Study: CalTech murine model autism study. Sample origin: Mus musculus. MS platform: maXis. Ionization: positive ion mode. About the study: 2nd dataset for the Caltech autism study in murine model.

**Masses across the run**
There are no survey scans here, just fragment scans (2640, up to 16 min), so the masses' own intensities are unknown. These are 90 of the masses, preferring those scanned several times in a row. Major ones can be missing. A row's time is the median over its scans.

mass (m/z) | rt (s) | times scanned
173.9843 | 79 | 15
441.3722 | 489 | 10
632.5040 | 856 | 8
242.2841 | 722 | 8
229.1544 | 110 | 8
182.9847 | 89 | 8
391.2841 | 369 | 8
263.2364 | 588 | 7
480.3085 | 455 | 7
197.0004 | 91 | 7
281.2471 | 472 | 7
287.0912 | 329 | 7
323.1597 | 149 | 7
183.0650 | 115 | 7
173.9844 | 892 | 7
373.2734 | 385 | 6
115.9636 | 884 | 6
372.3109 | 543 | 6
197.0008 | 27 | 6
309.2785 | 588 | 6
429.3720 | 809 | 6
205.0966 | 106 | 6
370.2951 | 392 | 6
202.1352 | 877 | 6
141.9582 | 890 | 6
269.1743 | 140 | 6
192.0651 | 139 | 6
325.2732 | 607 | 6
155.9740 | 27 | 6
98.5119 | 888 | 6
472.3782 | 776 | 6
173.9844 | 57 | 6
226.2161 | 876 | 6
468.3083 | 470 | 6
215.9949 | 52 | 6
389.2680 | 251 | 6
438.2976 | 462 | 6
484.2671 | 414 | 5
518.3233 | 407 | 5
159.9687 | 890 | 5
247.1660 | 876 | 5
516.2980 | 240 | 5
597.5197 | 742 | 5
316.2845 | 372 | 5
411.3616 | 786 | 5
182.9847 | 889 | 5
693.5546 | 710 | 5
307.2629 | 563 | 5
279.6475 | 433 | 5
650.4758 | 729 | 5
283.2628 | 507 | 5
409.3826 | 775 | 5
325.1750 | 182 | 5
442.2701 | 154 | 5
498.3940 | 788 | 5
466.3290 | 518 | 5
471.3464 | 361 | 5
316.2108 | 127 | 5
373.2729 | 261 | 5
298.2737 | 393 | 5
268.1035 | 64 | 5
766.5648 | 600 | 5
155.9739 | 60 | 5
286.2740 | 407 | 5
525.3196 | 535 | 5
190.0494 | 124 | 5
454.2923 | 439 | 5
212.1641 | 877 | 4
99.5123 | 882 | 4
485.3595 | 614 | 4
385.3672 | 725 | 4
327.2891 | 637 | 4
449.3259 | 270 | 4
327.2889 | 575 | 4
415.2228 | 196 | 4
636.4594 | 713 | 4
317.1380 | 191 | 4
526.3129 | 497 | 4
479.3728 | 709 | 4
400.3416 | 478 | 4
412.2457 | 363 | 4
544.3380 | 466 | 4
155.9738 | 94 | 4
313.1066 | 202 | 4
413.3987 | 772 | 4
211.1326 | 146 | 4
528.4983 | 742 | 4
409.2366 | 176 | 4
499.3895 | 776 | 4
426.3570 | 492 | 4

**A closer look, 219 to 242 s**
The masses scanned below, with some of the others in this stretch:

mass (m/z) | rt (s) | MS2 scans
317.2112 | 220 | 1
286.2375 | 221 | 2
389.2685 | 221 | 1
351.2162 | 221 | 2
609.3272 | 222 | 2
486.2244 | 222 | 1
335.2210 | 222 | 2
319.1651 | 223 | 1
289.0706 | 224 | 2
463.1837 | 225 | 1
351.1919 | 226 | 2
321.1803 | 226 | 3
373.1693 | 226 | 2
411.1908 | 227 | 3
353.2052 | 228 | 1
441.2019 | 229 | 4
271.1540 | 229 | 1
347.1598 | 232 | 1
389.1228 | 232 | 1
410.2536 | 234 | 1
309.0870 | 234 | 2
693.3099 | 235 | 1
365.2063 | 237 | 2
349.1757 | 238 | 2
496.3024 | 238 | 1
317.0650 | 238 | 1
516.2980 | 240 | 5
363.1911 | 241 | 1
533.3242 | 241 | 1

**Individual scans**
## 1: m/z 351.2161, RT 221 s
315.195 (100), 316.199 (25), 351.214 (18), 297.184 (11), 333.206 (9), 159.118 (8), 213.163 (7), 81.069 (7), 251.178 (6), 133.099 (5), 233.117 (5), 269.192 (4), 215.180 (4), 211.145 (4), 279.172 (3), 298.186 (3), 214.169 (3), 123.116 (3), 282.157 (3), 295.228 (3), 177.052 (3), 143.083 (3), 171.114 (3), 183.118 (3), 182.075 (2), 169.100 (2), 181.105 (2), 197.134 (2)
Assigned ions: 333.206 C20H29O4+, 315.195 C20H27O3+, 297.184 C20H25O2+, 213.163 C16H21+. C20H31O5+; most likely C20H30O5 as [M+H]+. No structure assigned. Estimated probability 0.92.

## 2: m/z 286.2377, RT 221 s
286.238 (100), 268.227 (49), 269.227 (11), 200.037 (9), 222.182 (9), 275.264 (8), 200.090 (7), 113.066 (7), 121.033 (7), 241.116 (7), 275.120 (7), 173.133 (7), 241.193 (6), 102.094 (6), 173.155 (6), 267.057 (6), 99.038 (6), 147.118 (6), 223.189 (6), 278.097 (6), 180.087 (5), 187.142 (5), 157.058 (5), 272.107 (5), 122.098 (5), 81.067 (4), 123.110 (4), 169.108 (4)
Precursor loses H2O to 268.227. Ion formula probably C16H32NO3+.

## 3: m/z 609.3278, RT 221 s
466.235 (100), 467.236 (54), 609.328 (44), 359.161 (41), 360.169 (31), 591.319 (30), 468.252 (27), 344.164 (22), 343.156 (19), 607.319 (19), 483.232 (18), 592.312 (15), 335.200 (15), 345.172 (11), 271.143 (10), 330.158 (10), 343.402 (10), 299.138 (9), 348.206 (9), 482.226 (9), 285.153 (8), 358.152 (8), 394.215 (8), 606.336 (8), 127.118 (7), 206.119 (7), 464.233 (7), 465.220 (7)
C33H45N4O7+; most likely C33H44N4O7 as [M+H]+. No structure assigned. A better scan would help confirm this. Estimated probability 0.86.

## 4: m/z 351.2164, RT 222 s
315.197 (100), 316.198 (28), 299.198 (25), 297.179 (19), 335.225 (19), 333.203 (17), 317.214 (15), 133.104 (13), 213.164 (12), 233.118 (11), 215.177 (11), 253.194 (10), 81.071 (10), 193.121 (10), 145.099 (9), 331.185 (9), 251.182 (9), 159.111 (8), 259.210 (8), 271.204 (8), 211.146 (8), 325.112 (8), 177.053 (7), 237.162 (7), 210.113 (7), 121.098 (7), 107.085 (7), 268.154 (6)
Fragments: 271.204 C19H27O+, 253.194 C19H25+, 193.121 C12H17O2+. Ion formula C20H31O5+; adduct and structure open.

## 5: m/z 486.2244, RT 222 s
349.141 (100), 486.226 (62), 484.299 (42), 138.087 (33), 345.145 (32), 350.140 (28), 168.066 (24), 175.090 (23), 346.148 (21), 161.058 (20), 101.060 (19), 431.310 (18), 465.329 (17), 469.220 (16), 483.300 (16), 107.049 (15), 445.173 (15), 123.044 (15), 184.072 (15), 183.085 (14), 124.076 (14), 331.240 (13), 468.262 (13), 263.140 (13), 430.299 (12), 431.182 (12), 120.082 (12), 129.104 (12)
Small ions: 123.044 C7H7O2+, 107.049 C7H7O+. Formula: undetermined. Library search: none.

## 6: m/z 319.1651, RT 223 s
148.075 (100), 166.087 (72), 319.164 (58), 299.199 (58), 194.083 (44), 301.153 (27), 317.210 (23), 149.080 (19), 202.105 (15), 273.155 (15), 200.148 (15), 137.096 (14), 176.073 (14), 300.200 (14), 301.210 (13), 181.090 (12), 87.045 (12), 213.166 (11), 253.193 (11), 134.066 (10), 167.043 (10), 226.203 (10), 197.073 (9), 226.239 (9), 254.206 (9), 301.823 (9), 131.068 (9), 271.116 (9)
Precursor loses H2O to 301.153. Fragment formulas: 301.153 C17H21N2O3+, 148.075 C9H10NO+, 137.096 C9H13O+, 87.045 C4H7O2+. Ion formula probably C17H23N2O4+.

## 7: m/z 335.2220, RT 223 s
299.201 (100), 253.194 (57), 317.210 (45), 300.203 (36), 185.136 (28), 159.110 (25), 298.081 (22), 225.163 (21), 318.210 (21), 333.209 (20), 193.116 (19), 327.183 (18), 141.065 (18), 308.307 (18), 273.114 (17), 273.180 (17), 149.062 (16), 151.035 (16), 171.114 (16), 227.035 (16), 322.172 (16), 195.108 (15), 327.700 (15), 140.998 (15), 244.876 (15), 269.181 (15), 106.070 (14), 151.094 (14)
Precursor loses H2O to 317.210, 2 H2O to 299.201. Peaks explained: 317.210 C20H29O3+, 253.194 C19H25+, 225.163 C17H21+. Ion formula C20H31O4+; adduct and structure open. Much of the strong signal is not assigned to this ion.

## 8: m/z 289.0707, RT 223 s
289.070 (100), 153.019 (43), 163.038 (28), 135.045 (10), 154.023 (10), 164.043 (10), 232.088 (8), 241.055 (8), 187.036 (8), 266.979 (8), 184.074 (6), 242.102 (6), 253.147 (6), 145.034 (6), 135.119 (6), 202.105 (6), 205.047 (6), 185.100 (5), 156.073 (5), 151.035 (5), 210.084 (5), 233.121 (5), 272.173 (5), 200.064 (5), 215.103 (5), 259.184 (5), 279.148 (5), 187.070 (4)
Tentatively Eriodictyol, O=C1CC(c2ccc(O)c(O)c2)Oc2cc(O)cc(O)c21 or a related isomer (C15H12O6, [M+H]+).

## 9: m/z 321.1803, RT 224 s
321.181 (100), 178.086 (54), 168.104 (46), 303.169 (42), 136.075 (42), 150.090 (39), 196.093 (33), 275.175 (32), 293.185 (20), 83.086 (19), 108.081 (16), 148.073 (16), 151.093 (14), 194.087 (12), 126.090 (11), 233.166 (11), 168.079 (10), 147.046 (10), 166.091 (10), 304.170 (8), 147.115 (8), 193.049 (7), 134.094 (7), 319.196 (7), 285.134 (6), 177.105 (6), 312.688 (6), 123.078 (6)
Precursor loses H2O to 303.169, CO to 293.185, CH2O2 to 275.175. Assigned product ions: 303.169 C17H23N2O3+, 293.185 C16H25N2O3+, 275.175 C16H23N2O2+, 178.086 C10H12NO2+, 150.090 C9H12NO+, 136.075 C8H10NO+. C17H25N2O4+; most likely C17H24N2O4 as [M+H]+. No structure assigned. Estimated probability 0.83.

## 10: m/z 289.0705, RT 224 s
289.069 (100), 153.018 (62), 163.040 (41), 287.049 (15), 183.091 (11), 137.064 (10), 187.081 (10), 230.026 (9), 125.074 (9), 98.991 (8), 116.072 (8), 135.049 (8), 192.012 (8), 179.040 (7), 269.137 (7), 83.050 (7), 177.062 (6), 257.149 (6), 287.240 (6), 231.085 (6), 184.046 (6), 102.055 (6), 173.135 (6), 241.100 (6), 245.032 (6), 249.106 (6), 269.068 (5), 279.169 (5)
Fragments: 153.018 C7H5O4+, 83.050 C5H7O+. Tentatively Eriodictyol, O=C1CC(c2ccc(O)c(O)c2)Oc2cc(O)cc(O)c21 or a related isomer (C15H12O6, [M+H]+).

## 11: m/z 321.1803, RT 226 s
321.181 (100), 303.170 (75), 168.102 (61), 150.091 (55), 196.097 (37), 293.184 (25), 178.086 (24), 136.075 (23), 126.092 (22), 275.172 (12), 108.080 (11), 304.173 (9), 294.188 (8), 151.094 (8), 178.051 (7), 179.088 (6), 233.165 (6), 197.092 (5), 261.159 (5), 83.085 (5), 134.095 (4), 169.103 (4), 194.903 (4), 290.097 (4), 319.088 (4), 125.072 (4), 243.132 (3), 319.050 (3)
Precursor loses H2O to 303.170, CO to 293.184. Assigned product ions: 303.170 C17H23N2O3+, 168.102 C9H14NO2+. C17H25N2O4+; most likely C17H24N2O4 as [M+H]+. No structure assigned. Estimated probability 0.89.

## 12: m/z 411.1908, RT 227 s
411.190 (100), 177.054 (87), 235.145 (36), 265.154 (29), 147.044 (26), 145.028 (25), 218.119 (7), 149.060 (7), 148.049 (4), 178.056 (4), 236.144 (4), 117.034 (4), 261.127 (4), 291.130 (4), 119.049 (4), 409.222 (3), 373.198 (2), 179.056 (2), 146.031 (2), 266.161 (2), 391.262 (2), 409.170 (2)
Fragment formulas: 265.154 C14H21N2O3+, 261.127 C19H17O+, 177.054 C10H9O3+, 147.044 C9H7O2+, 145.028 C9H5O2+, 117.034 C8H5O+. Likely COc1cc(C=CC(=O)NCCCCNC(=O)C=Cc2ccc(O)cc2)ccc1O (C23H26N2O5, [M+H]+). Estimated probability 0.71. Class: Cinnamic acids and derivatives.
Possible structures for C23H26N2O5 [M+H]+ (probability):
  COc1cc(C=CC(=O)NCCCCNC(=O)C=Cc2ccc(O)cc2)ccc1O, p=71%
  Coumaroyl feruloylputrescine, COc1cc(C=CC(=O)N(CCCCN)C(=O)C=Cc2ccc(O)cc2)ccc1O, p=4%
  other, p=25%

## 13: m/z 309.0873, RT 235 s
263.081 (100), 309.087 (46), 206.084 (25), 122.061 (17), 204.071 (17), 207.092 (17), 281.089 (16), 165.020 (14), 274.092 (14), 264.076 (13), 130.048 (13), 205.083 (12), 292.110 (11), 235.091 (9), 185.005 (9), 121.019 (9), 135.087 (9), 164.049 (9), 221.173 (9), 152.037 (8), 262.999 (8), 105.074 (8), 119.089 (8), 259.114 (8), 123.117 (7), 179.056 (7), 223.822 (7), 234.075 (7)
Precursor loses CH2O2 to 263.081. Likely Flazin, O=C(O)c1cc2c([nH]c3ccccc32)c(-c2ccc(CO)o2)n1 (C17H12N2O4, [M+H]+). A better scan would help confirm this. Estimated probability 0.76.
Possible structures for C17H12N2O4 [M+H]+ (probability):
  Flazin, O=C(O)c1cc2c([nH]c3ccccc32)c(-c2ccc(CO)o2)n1, p=76%
  other, p=24%

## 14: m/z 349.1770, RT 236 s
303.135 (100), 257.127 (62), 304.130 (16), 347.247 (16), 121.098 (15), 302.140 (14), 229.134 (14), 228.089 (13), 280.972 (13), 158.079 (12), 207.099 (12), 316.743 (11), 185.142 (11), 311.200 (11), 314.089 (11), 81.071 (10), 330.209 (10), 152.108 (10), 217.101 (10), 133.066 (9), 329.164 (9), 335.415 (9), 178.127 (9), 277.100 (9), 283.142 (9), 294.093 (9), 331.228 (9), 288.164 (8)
Precursor loses C2H6O to 303.135. Formula: undetermined. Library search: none.

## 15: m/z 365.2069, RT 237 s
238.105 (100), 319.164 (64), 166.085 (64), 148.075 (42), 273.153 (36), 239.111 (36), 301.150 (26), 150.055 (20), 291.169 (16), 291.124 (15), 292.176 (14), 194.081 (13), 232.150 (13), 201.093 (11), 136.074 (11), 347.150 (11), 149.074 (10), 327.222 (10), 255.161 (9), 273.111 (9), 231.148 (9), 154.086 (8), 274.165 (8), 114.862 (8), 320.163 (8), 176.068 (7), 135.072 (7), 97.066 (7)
Precursor loses C2H6O to 319.164. Peaks explained: 319.164 C17H23N2O4+, 166.085 C9H12NO2+, 150.055 C8H8NO2+, 148.075 C9H10NO+. Ion formula probably C19H29N2O5+.

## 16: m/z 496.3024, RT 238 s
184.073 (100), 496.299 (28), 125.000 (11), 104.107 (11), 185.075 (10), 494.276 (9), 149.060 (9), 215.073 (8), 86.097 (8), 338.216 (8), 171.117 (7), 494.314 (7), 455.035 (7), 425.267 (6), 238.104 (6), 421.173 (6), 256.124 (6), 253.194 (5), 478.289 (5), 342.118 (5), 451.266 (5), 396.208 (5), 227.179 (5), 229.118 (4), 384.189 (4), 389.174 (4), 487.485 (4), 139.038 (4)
Tentatively the lipid PC 15:0 (C23H46NO8P, [M+H]+). Estimated probability 0.75.

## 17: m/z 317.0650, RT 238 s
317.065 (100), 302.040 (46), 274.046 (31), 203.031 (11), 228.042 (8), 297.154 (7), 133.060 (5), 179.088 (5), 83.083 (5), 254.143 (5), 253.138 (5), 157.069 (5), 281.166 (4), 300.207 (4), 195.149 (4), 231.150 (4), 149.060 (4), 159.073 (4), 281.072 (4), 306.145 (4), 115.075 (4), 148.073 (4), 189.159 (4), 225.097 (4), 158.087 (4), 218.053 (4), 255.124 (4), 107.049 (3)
Ion formula C16H13O7+; adduct and structure open. Estimated probability 0.98.

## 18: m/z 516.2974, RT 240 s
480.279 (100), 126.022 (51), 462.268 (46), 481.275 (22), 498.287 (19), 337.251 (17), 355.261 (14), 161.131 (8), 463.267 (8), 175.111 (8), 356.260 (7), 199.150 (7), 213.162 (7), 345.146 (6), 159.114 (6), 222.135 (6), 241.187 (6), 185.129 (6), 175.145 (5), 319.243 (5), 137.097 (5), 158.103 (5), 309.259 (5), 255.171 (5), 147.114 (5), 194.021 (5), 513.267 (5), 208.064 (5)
Precursor loses H2O to 498.287. Peaks explained: 498.287 C26H44NO6S+, 355.261 C24H35O2+, 337.251 C24H33O+, 126.022 C2H8NO3S+. Ion formula C26H46NO7S+; adduct and structure open.

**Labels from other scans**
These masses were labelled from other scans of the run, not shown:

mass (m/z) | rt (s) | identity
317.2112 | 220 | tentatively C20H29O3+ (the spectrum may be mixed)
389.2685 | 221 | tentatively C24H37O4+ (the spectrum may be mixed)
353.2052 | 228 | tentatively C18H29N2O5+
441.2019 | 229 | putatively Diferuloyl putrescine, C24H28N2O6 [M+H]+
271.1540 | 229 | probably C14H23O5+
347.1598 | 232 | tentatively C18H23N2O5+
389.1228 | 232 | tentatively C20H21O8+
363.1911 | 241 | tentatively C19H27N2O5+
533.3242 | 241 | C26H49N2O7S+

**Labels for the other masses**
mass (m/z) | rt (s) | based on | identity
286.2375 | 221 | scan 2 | tentatively C16H32NO3+
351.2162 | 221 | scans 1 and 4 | probably C20H30O5 [M+H]+
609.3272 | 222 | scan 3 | probably C33H44N4O7 [M+H]+
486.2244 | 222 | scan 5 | unassigned
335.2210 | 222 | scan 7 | probably C20H31O4+ (the spectrum may be mixed)
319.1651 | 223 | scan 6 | tentatively C17H23N2O4+
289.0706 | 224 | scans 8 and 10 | tentatively Eriodictyol or an isomer, C15H12O6 [M+H]+
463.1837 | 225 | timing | probably [M+Na]+ of the molecule that gives 441.2019 (putatively Diferuloyl putrescine)
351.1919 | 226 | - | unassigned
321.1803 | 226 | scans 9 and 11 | probably C17H24N2O4 [M+H]+
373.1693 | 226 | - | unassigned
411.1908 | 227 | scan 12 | likely COc1cc(C=CC(=O)NCCCCNC(=O)C=Cc2ccc(O)cc2)ccc1O, C23H26N2O5 [M+H]+
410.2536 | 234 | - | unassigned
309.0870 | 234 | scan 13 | likely Flazin, C17H12N2O4 [M+H]+
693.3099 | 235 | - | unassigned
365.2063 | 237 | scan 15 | tentatively C19H29N2O5+
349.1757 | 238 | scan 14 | unassigned
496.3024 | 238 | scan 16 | tentatively PC 15:0, C23H46NO8P [M+H]+
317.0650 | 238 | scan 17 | C16H13O7+
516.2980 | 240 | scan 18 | probably C26H46NO7S+

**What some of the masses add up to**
- At 229 s, 2 masses probably come from one molecule, putatively Diferuloyl putrescine (C24H28N2O6): 441.2019 [M+H]+ and 463.1837 [M+Na]+.